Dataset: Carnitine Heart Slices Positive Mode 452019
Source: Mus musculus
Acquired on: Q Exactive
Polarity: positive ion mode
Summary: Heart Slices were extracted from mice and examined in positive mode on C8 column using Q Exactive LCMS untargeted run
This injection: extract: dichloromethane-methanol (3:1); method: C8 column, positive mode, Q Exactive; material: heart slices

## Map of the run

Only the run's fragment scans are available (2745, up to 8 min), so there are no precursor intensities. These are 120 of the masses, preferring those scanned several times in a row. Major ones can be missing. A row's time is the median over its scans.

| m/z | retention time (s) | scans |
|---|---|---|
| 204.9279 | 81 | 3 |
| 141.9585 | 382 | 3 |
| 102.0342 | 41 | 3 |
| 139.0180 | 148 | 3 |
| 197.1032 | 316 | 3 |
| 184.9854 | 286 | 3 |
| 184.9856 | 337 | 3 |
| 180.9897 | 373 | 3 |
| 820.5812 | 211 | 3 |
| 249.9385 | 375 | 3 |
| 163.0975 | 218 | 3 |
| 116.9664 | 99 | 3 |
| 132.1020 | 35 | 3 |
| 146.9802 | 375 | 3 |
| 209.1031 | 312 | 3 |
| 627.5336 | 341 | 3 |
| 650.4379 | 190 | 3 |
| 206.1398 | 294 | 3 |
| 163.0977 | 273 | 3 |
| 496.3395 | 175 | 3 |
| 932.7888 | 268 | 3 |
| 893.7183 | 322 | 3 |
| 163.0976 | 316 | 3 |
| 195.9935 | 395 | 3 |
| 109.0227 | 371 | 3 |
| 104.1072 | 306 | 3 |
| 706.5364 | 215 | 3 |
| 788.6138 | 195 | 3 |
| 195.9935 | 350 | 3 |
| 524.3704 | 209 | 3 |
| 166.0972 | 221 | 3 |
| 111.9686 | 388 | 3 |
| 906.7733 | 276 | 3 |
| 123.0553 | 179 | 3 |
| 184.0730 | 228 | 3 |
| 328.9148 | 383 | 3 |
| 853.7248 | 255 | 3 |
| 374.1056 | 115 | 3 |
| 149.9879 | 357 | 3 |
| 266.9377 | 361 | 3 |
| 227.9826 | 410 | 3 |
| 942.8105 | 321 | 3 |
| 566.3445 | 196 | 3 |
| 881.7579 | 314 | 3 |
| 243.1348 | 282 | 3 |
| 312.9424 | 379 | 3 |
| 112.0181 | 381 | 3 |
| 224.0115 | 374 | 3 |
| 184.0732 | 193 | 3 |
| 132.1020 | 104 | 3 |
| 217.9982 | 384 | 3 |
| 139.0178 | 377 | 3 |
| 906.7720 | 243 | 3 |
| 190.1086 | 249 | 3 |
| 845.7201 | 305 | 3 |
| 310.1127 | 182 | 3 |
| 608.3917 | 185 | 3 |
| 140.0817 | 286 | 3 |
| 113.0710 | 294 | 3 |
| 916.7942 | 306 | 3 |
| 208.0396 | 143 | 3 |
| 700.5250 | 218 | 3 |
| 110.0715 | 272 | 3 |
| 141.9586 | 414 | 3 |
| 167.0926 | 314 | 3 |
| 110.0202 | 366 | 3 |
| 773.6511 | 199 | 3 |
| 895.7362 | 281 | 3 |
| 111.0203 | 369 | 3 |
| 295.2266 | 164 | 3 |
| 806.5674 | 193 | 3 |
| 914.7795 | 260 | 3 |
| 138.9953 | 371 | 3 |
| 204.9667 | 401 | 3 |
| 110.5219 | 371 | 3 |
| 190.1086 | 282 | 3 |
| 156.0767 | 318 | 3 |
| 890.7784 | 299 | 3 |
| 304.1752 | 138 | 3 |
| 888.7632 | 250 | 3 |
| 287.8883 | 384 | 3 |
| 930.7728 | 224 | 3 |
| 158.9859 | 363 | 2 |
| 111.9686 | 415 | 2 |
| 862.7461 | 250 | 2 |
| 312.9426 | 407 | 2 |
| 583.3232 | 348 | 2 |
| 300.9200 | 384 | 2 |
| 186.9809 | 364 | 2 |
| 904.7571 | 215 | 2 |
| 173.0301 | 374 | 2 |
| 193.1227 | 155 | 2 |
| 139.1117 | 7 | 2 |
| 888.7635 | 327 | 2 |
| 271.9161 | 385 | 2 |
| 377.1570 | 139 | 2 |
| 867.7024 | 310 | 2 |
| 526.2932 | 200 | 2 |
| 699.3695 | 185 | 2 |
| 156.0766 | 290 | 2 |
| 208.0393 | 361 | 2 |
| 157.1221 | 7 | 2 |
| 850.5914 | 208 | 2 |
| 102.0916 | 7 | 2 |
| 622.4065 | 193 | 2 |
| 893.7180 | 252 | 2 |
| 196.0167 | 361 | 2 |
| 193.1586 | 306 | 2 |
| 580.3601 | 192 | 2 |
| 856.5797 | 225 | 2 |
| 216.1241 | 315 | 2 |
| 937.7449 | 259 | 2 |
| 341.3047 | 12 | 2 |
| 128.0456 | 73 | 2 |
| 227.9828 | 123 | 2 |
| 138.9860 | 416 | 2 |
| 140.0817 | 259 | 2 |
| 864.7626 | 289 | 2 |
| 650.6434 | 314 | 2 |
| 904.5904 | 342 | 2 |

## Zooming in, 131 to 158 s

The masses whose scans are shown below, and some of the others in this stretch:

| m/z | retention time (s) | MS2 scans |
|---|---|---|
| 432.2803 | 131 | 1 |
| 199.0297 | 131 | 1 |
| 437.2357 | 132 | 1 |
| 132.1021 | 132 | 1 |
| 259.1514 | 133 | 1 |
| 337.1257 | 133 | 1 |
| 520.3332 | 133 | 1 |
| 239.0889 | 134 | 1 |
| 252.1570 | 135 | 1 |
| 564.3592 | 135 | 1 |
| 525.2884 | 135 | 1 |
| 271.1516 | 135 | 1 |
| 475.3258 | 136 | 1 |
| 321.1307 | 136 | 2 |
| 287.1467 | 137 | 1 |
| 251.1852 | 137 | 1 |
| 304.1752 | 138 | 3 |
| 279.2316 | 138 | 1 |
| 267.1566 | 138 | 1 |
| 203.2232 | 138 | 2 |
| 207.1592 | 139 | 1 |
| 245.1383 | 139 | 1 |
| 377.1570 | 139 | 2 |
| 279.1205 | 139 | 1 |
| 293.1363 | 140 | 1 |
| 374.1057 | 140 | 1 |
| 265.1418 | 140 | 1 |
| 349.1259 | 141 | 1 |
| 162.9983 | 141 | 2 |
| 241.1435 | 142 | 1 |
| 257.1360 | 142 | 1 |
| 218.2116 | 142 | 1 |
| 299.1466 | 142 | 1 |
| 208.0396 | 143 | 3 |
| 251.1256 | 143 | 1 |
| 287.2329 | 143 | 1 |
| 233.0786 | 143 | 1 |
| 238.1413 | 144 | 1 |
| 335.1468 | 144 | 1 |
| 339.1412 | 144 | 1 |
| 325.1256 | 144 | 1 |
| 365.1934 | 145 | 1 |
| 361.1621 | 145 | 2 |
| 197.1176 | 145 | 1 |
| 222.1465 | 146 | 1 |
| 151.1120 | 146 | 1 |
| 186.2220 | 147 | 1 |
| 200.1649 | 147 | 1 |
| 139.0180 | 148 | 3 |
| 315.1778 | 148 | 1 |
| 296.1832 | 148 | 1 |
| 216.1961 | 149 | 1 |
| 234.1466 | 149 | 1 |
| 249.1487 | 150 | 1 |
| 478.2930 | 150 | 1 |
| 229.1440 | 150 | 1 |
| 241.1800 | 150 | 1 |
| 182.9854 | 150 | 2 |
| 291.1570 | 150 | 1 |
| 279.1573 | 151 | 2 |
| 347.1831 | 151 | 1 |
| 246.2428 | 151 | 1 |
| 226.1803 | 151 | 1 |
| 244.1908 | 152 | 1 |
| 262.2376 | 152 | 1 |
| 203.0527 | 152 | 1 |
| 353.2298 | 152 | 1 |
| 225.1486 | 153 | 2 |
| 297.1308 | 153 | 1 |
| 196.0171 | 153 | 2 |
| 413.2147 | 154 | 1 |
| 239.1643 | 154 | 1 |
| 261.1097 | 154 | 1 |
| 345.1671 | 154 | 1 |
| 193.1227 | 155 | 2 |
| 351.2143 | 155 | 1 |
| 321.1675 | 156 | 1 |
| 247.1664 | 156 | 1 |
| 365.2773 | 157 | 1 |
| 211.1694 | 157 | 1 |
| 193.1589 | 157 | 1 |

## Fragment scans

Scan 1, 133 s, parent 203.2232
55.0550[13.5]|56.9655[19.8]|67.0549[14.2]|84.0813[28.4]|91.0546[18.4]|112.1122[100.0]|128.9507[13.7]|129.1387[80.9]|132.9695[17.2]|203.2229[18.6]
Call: Tentative composition C10H27N4+. Estimated probability 0.84. Likely class: Organonitrogen compounds.
Fragment ions: 203.2229 = precursor; 129.1387 = C7H17N2+; 91.0546 = C7H7+; 84.0813 = C5H10N+; 67.0549 = C5H7+; 55.0550 = C4H7+

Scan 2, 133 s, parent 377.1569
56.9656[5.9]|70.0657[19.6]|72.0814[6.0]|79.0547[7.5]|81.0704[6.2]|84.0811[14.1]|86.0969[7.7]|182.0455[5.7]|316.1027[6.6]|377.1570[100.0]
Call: Small ions: 86.0969 C5H12N+, 84.0811 C5H10N+, 81.0704 C6H9+, 79.0547 C6H7+, 72.0814 C4H10N+, 70.0657 C4H8N+. Possible markers: 86.0969 (leucine or isoleucine immonium), 84.0811 (lysine or pipecolate immonium), 70.0657 (proline immonium).

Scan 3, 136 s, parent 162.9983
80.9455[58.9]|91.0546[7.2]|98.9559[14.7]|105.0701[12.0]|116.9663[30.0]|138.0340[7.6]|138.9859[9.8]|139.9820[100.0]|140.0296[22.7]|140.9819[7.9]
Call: Likely inorganic or metal-containing ion. A better scan would help confirm this. Estimated probability 0.78.

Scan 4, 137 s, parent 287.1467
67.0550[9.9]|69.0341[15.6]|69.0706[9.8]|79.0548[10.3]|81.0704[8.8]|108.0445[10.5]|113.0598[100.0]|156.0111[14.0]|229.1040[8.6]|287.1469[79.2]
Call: Small ions: 81.0704 C6H9+, 79.0548 C6H7+, 69.0706 C5H9+, 69.0341 C4H5O+, 67.0550 C5H7+.

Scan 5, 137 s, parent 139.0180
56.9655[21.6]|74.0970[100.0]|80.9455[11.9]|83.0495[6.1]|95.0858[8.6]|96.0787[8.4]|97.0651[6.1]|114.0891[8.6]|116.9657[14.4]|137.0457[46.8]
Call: Likely inorganic or metal-containing ion. A better scan would help confirm this. Estimated probability 0.78.

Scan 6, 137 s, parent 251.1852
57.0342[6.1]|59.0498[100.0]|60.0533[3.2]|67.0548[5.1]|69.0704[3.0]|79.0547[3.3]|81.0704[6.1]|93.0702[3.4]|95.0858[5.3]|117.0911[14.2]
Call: Likely formula C12H26O5 ([M+H]+, ion C12H27O5+). Estimated probability 0.96. Likely class: Organooxygen compounds.
Fragment ions: 117.0911 = C6H13O2+; 95.0858 = C7H11+; 81.0704 = C6H9+; 67.0548 = C5H7+; 59.0498 = C3H7O+; 57.0342 = C3H5O+
Ranked candidates for C12H26O5 [M+H]+: Tetrapropylene glycol, CC(O)COC(C)COC(C)COC(C)CO, p=48%; CC(O)COCC(C)OC(C)COCC(C)O, p=5%; 1-[2-[2-(2-hydroxypropoxy)propoxy]propoxy]propan-2-ol, CC(O)COCC(C)OCC(C)OCC(C)O, p=4%; CC(O)COC(C)COCC(C)OCC(C)O, p=4%; other, p=39%

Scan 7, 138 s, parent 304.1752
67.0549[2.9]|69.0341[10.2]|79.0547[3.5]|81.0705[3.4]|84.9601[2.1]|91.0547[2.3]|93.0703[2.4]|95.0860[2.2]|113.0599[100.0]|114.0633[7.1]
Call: Likely C=C(C)C(=O)OCCOCCOCCOC(=O)C(=C)C (C14H22O6, [M+NH4]+). Estimated probability 0.73. Likely class: Carboxylic acids and derivatives.
Fragment ions: 113.0599 = C6H9O2+; 69.0341 = C4H5O+
Ranked candidates for C14H22O6 [M+NH4]+: C=C(C)C(=O)OCCOCCOCCOC(=O)C(=C)C, p=73%; other, p=27%

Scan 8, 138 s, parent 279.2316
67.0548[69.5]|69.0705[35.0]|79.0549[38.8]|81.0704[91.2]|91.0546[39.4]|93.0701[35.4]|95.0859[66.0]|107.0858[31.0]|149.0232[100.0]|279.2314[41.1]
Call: The ion is C18H31O2+. Estimated probability 1.00. Likely class: Fatty Acyls.
Fragment ions: 279.2314 = precursor; 107.0858 = C8H11+; 95.0859 = C7H11+; 93.0701 = C7H9+; 91.0546 = C7H7+; 81.0704 = C6H9+; 79.0549 = C6H7+; 69.0705 = C5H9+; 67.0548 = C5H7+

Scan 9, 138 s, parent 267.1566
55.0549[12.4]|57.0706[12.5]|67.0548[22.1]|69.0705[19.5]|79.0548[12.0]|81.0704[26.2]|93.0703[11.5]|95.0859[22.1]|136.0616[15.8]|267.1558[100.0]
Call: Tentative composition C13H24NaO4+. A better scan would help confirm this. Estimated probability 0.74.
Fragment ions: 267.1558 = precursor; 95.0859 = C7H11+; 93.0703 = C7H9+; 81.0704 = C6H9+; 79.0548 = C6H7+; 69.0705 = C5H9+; 67.0548 = C5H7+; 57.0706 = C4H9+; 55.0549 = C4H7+

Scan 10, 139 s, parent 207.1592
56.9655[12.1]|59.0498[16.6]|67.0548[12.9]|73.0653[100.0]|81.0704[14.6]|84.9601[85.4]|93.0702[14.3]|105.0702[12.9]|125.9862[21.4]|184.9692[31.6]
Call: Likely formula C10H22O4 ([M+H]+, ion C10H23O4+). Estimated probability 0.78.
Fragment ions: 105.0702 = C8H9+; 93.0702 = C7H9+; 81.0704 = C6H9+; 73.0653 = C4H9O+; 67.0548 = C5H7+; 59.0498 = C3H7O+

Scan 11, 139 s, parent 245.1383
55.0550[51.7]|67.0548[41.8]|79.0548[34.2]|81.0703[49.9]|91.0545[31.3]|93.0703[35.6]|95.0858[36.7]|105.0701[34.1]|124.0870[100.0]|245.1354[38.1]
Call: Tentative composition C12H21O5+. A better scan would help confirm this. Estimated probability 0.82.
Fragment ions: 105.0701 = C8H9+; 95.0858 = C7H11+; 93.0703 = C7H9+; 91.0545 = C7H7+; 81.0703 = C6H9+; 79.0548 = C6H7+; 67.0548 = C5H7+; 55.0550 = C4H7+

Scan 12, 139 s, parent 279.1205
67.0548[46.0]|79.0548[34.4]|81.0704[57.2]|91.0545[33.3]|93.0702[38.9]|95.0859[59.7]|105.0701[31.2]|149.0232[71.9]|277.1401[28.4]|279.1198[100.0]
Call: Tentative composition C13H20NaO5+. Another ion of the same compound would help confirm this. Estimated probability 0.88.
Fragment ions: 279.1198 = precursor; 149.0232 = C8H5O3+; 105.0701 = C8H9+; 95.0859 = C7H11+; 93.0702 = C7H9+; 91.0545 = C7H7+; 81.0704 = C6H9+; 79.0548 = C6H7+; 67.0548 = C5H7+

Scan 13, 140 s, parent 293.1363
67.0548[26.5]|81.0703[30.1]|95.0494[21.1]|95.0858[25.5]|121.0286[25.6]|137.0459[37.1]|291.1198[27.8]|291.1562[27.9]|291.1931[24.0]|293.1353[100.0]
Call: Small ions: 95.0858 C7H11+, 95.0494 C6H7O+, 81.0703 C6H9+, 67.0548 C5H7+.

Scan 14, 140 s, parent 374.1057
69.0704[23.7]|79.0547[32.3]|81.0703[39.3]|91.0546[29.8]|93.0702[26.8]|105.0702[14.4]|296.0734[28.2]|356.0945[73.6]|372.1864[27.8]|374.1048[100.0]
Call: Likely formula C13H21NO10 ([M+Na]+, ion C13H21NNaO10+). A better scan would help confirm this. Estimated probability 0.86.
Fragment ions: 374.1048 = precursor; 356.0945 = C13H19NNaO9+; 296.0734 = C11H15NNaO7+; 105.0702 = C8H9+; 93.0702 = C7H9+; 91.0546 = C7H7+; 81.0703 = C6H9+; 79.0547 = C6H7+; 69.0704 = C5H9+
Ranked candidates for C13H21NO10 [M+Na]+: N-Acetyl-9-O-acetylneuraminic acid, CC(=O)NC1C(O)CC(O)(C(=O)O)OC1C(O)C(O)COC(C)=O, p=11%; CC(=O)NC1C(OC(C)=O)CC(O)(C(=O)O)OC1C(O)C(O)CO, p=5%; 7-O-Acetyl-N-acetylneuraminic acid, CC(=O)NC1C(O)CC(O)(C(=O)O)OC1C(OC(C)=O)C(O)CO, p=4%; other, p=80%

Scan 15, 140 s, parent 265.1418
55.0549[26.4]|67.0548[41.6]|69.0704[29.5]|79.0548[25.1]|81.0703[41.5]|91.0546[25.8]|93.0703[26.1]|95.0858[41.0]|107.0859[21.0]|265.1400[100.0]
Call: Ranked ion formulas (unconfirmed): C15H21O4+ 0.40. Small ions: 107.0859 C8H11+, 95.0858 C7H11+, 93.0703 C7H9+, 81.0703 C6H9+, 79.0548 C6H7+, 69.0704 C5H9+, 67.0548 C5H7+, 55.0549 C4H7+.

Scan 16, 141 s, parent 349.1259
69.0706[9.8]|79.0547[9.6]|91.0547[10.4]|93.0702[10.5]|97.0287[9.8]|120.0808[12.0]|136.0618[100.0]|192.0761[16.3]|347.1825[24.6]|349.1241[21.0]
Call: Small ions: 120.0808 C8H10N+, 97.0287 C5H5O2+, 93.0702 C7H9+, 91.0547 C7H7+, 79.0547 C6H7+, 69.0706 C5H9+.

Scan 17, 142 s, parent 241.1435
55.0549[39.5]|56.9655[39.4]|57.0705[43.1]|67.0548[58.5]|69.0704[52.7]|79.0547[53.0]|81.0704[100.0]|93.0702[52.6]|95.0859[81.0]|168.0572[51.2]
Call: Likely formula C13H20O4 ([M+H]+, ion C13H21O4+). Estimated probability 0.79.
Fragment ions: 95.0859 = C7H11+; 93.0702 = C7H9+; 81.0704 = C6H9+; 79.0547 = C6H7+; 69.0704 = C5H9+; 67.0548 = C5H7+; 57.0705 = C4H9+; 55.0549 = C4H7+

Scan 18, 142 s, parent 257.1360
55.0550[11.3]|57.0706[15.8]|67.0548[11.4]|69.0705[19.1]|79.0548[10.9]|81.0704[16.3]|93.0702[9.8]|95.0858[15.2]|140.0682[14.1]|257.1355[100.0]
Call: Small ions: 95.0858 C7H11+, 93.0702 C7H9+, 81.0704 C6H9+, 79.0548 C6H7+, 69.0705 C5H9+, 67.0548 C5H7+, 57.0706 C4H9+, 55.0550 C4H7+.

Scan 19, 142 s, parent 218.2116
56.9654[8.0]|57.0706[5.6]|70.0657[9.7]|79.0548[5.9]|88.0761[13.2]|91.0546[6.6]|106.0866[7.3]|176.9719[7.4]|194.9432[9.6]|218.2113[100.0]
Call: The ion is C12H28NO2+.

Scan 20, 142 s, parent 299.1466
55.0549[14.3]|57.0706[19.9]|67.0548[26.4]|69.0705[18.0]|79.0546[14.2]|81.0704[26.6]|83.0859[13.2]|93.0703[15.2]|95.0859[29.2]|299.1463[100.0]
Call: Ranked ion formulas (unconfirmed): C19H23OS+ 0.09. Small ions: 95.0859 C7H11+, 93.0703 C7H9+, 83.0859 C6H11+, 81.0704 C6H9+, 79.0546 C6H7+, 69.0705 C5H9+, 67.0548 C5H7+, 57.0706 C4H9+, 55.0549 C4H7+.

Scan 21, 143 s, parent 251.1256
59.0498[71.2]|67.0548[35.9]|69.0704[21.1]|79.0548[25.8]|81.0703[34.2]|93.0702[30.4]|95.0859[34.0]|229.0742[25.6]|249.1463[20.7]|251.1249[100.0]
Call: Small ions: 95.0859 C7H11+, 93.0702 C7H9+, 81.0703 C6H9+, 79.0548 C6H7+, 69.0704 C5H9+, 67.0548 C5H7+, 59.0498 C3H7O+.

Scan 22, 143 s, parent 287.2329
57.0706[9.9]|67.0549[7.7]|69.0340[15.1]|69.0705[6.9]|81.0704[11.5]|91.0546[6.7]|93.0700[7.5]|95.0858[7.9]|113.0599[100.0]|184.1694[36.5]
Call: Tentative composition C15H31N2O3+. Estimated probability 0.54.
Fragment ions: 184.1694 = C11H22NO+; 113.0599 = C6H9O2+; 95.0858 = C7H11+; 93.0700 = C7H9+; 91.0546 = C7H7+; 81.0704 = C6H9+; 69.0705 = C5H9+; 69.0340 = C4H5O+; 67.0549 = C5H7+; 57.0706 = C4H9+

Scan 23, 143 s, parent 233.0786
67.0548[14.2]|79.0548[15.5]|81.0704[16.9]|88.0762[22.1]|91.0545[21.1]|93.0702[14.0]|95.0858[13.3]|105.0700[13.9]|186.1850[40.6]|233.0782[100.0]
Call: Tentative composition C11H14NaO4+. A better scan would help confirm this. Estimated probability 0.82.
Fragment ions: 233.0782 = precursor; 105.0700 = C8H9+; 95.0858 = C7H11+; 93.0702 = C7H9+; 91.0545 = C7H7+; 81.0704 = C6H9+; 79.0548 = C6H7+; 67.0548 = C5H7+
Ranked candidates for C11H14O4 [M+Na]+: Dimethyl carbate, COC(=O)C1C2C=CC(C2)C1C(=O)OC, p=18%; other, p=82%

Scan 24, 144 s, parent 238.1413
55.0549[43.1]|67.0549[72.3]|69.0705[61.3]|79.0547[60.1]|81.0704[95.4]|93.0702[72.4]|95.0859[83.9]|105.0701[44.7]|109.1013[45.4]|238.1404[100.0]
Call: Ranked ion formulas (unconfirmed): C11H21NNaO3+ 0.08. Small ions: 109.1013 C8H13+, 95.0859 C7H11+, 81.0704 C6H9+, 69.0705 C5H9+, 67.0549 C5H7+, 55.0549 C4H7+.

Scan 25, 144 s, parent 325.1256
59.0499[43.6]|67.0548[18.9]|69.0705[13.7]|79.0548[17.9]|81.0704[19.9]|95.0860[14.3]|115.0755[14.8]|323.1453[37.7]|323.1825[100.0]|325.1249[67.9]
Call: Small ions: 115.0755 C6H11O2+, 95.0860 C7H11+, 81.0704 C6H9+, 79.0548 C6H7+, 69.0705 C5H9+, 67.0548 C5H7+, 59.0499 C3H7O+.

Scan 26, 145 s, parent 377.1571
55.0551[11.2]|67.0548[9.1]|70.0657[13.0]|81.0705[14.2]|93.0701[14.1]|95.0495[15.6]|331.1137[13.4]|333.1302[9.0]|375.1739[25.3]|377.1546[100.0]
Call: Small ions: 95.0495 C6H7O+, 93.0701 C7H9+, 81.0705 C6H9+, 70.0657 C4H8N+, 67.0548 C5H7+, 55.0551 C4H7+. Possible markers: 70.0657 (proline immonium).

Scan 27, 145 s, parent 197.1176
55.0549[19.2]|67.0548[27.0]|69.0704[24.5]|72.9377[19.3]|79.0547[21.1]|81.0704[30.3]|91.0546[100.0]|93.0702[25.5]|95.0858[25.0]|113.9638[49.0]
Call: Tentative composition C11H17O3+. A better scan would help confirm this. Estimated probability 0.83.
Fragment ions: 95.0858 = C7H11+; 93.0702 = C7H9+; 91.0546 = C7H7+; 81.0704 = C6H9+; 79.0547 = C6H7+; 69.0704 = C5H9+; 67.0548 = C5H7+; 55.0549 = C4H7+

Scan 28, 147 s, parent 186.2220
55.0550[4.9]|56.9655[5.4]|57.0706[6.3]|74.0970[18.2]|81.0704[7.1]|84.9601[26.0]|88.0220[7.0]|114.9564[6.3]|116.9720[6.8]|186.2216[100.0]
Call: Tentative composition C12H28N+.

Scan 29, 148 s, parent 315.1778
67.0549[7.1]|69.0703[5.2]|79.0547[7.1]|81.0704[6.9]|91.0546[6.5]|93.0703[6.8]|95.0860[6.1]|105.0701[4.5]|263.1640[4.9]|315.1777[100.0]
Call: Small ions: 105.0701 C8H9+, 95.0860 C7H11+, 93.0703 C7H9+, 91.0546 C7H7+, 81.0704 C6H9+, 79.0547 C6H7+, 69.0703 C5H9+, 67.0549 C5H7+. Possible markers: 91.0546 (benzyl or tropylium).

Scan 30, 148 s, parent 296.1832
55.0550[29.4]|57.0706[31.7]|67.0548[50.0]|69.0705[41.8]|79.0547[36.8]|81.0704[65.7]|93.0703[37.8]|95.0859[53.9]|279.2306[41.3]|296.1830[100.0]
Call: Tentative composition C14H27NNaO4+. Another ion of the same compound would help confirm this. Estimated probability 0.88.
Fragment ions: 296.1830 = precursor; 95.0859 = C7H11+; 93.0703 = C7H9+; 81.0704 = C6H9+; 79.0547 = C6H7+; 69.0705 = C5H9+; 67.0548 = C5H7+; 57.0706 = C4H9+; 55.0550 = C4H7+

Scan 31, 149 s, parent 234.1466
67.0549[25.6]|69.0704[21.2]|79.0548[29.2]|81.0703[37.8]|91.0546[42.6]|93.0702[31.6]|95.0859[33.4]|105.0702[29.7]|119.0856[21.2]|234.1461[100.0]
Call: Tentative composition C12H21NNaO2+. Another ion of the same compound would help confirm this. Estimated probability 0.89.
Fragment ions: 234.1461 = precursor; 119.0856 = C9H11+; 105.0702 = C8H9+; 95.0859 = C7H11+; 93.0702 = C7H9+; 91.0546 = C7H7+; 81.0703 = C6H9+; 79.0548 = C6H7+; 69.0704 = C5H9+; 67.0549 = C5H7+

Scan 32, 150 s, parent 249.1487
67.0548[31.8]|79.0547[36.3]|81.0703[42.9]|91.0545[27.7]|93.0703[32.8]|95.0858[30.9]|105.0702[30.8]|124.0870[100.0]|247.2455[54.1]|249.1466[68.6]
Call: Small ions: 105.0702 C8H9+, 95.0858 C7H11+, 93.0703 C7H9+, 91.0545 C7H7+, 81.0703 C6H9+, 79.0547 C6H7+, 67.0548 C5H7+. Possible markers: 91.0545 (benzyl or tropylium).

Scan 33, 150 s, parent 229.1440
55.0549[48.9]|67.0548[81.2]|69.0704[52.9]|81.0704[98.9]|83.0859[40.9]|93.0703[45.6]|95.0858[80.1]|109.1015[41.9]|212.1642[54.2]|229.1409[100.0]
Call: Ranked ion formulas (unconfirmed): C13H17N4+ 0.18. Neutral losses: C6H10O4 to 83.0859. Small ions: 109.1015 C8H13+, 95.0858 C7H11+, 93.0703 C7H9+, 83.0859 C6H11+, 81.0704 C6H9+, 69.0704 C5H9+, 67.0548 C5H7+, 55.0549 C4H7+.

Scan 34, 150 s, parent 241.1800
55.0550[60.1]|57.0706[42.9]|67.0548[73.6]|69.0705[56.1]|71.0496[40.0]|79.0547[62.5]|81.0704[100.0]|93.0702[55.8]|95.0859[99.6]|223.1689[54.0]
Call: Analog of FA 18:3;O; mass difference -54.0470, -C4H6. That gives C14H24O3 ([M+H]+). The formula is firmer than the structure.
Fragment ions: 223.1689 = C14H23O2+; 95.0859 = C7H11+; 93.0702 = C7H9+; 81.0704 = C6H9+; 79.0547 = C6H7+; 71.0496 = C4H7O+; 69.0705 = C5H9+; 67.0548 = C5H7+; 57.0706 = C4H9+; 55.0550 = C4H7+

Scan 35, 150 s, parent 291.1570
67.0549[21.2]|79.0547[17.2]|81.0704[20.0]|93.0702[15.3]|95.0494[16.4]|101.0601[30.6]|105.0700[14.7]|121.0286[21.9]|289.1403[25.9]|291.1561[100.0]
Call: Small ions: 105.0700 C8H9+, 101.0601 C5H9O2+, 95.0494 C6H7O+, 93.0702 C7H9+, 81.0704 C6H9+, 79.0547 C6H7+, 67.0549 C5H7+.

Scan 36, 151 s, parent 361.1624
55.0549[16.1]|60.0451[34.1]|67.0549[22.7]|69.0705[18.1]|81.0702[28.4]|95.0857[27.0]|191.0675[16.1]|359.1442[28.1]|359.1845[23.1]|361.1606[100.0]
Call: Small ions: 95.0857 C7H11+, 81.0702 C6H9+, 69.0705 C5H9+, 67.0549 C5H7+, 60.0451 C2H6NO+, 55.0549 C4H7+.

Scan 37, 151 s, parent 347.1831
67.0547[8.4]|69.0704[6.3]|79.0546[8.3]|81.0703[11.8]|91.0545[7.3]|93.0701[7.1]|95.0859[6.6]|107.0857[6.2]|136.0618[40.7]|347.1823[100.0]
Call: Small ions: 107.0857 C8H11+, 95.0859 C7H11+, 93.0701 C7H9+, 91.0545 C7H7+, 81.0703 C6H9+, 79.0546 C6H7+, 69.0704 C5H9+, 67.0547 C5H7+. Possible markers: 91.0545 (benzyl or tropylium).

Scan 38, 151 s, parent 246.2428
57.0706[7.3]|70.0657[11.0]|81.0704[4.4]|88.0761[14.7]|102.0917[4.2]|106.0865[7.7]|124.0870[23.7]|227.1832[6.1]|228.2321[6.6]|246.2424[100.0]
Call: The ion is C14H32NO2+. Estimated probability 0.99.
Fragment ions: 246.2424 = precursor; 228.2321 = C14H30NO+; 81.0704 = C6H9+; 57.0706 = C4H9+

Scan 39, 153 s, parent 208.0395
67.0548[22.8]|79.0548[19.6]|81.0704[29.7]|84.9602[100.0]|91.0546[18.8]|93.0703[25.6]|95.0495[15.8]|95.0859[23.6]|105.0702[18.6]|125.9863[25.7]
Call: Small ions: 67.0548 C5H7+.

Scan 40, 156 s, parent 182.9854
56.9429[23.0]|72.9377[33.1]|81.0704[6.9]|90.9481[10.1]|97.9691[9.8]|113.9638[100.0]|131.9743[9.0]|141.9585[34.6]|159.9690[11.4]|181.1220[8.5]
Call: Likely inorganic or metal-containing ion. Estimated probability 0.80.

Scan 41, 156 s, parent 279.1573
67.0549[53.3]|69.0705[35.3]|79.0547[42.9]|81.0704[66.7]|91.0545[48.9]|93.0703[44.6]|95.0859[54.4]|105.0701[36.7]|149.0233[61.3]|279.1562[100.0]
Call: Small ions: 95.0859 C7H11+, 93.0703 C7H9+, 81.0704 C6H9+, 79.0547 C6H7+, 69.0705 C5H9+, 67.0549 C5H7+.

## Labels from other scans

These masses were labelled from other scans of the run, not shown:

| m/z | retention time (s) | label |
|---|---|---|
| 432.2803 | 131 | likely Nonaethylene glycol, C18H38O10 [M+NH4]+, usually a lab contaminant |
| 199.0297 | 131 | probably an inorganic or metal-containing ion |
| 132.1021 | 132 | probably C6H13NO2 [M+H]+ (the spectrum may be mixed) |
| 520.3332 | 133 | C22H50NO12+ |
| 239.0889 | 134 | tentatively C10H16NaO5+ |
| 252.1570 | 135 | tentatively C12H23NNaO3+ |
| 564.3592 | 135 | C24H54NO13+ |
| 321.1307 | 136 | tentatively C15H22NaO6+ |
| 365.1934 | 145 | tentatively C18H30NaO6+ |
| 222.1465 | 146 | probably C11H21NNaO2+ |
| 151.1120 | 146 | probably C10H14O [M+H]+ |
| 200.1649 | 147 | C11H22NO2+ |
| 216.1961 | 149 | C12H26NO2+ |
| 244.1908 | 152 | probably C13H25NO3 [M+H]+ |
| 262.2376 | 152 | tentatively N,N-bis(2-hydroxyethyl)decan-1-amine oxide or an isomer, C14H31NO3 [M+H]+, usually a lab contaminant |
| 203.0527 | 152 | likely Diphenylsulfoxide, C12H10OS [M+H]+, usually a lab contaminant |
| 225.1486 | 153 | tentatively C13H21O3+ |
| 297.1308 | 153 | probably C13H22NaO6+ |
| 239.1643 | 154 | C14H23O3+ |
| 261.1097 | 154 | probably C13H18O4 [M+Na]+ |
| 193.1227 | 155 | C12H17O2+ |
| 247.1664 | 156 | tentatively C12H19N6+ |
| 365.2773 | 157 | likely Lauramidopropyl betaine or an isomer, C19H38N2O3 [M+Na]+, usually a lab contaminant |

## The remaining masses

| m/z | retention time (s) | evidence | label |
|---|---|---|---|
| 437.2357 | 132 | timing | probably [M+Na]+ of the molecule that gives 432.2803 (likely Nonaethylene glycol), usually a lab contaminant |
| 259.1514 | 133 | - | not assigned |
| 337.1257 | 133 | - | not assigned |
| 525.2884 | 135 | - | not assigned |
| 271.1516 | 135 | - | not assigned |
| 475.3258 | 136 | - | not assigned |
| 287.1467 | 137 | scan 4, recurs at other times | not assigned (perhaps background, or a peak's tail) |
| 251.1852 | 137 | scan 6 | probably C12H26O5 [M+H]+ |
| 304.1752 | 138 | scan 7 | likely C=C(C)C(=O)OCCOCCOCCOC(=O)C(=C)C, C14H22O6 [M+NH4]+, usually a lab contaminant |
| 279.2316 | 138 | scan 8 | C18H31O2+ |
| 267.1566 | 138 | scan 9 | tentatively C13H24NaO4+ |
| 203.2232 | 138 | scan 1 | tentatively C10H27N4+ |
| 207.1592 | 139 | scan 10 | probably C10H22O4 [M+H]+ |
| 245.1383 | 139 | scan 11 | tentatively C12H21O5+ |
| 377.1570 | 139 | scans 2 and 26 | not assigned |
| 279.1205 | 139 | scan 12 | tentatively C13H20NaO5+ |
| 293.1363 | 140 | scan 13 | not assigned |
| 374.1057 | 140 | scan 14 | probably C13H21NO10 [M+Na]+ |
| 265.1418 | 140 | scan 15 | not assigned |
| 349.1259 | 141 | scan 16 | not assigned |
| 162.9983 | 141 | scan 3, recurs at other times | probably an inorganic or metal-containing ion (perhaps background, or a peak's tail) |
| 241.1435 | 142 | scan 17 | probably C13H20O4 [M+H]+ |
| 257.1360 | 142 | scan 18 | not assigned |
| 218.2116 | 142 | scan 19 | probably C12H28NO2+ |
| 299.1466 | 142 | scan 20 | not assigned |
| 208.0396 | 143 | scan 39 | not assigned |
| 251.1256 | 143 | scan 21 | not assigned |
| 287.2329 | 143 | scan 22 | tentatively C15H31N2O3+ |
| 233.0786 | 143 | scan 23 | tentatively C11H14NaO4+ |
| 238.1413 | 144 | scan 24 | not assigned |
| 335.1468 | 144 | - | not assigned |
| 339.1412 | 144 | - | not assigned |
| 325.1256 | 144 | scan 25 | not assigned |
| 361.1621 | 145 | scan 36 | not assigned |
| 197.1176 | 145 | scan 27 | tentatively C11H17O3+ |
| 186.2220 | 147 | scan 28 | tentatively C12H28N+ |
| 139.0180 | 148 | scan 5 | probably an inorganic or metal-containing ion |
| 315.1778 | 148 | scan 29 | not assigned |
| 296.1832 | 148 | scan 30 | tentatively C14H27NNaO4+ |
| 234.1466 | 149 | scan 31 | tentatively C12H21NNaO2+ |
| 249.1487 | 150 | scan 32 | not assigned |
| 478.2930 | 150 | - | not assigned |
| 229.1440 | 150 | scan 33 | not assigned |
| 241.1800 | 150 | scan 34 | probably C14H24O3 [M+H]+ |
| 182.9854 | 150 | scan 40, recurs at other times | probably an inorganic or metal-containing ion (perhaps background, or a peak's tail) |
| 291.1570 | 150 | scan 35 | not assigned |
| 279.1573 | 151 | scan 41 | not assigned |
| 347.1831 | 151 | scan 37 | not assigned |
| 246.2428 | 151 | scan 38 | C14H32NO2+ |
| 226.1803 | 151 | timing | probably [M+H-H2O]+ of the molecule that gives 244.1908 (C13H25NO3) |
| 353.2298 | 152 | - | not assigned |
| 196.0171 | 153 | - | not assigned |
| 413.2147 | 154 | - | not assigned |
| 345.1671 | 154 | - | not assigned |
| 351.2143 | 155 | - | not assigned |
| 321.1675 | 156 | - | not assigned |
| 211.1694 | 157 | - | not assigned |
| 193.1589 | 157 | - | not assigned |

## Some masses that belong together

- At 131 s, 2 masses probably come from one molecule, likely Nonaethylene glycol (C18H38O10), usually a lab contaminant: 432.2803 [M+NH4]+ and 437.2357 [M+Na]+.
- At 152 s, 2 masses probably come from one molecule, C13H25NO3: 244.1908 [M+H]+ and 226.1803 [M+H-H2O]+.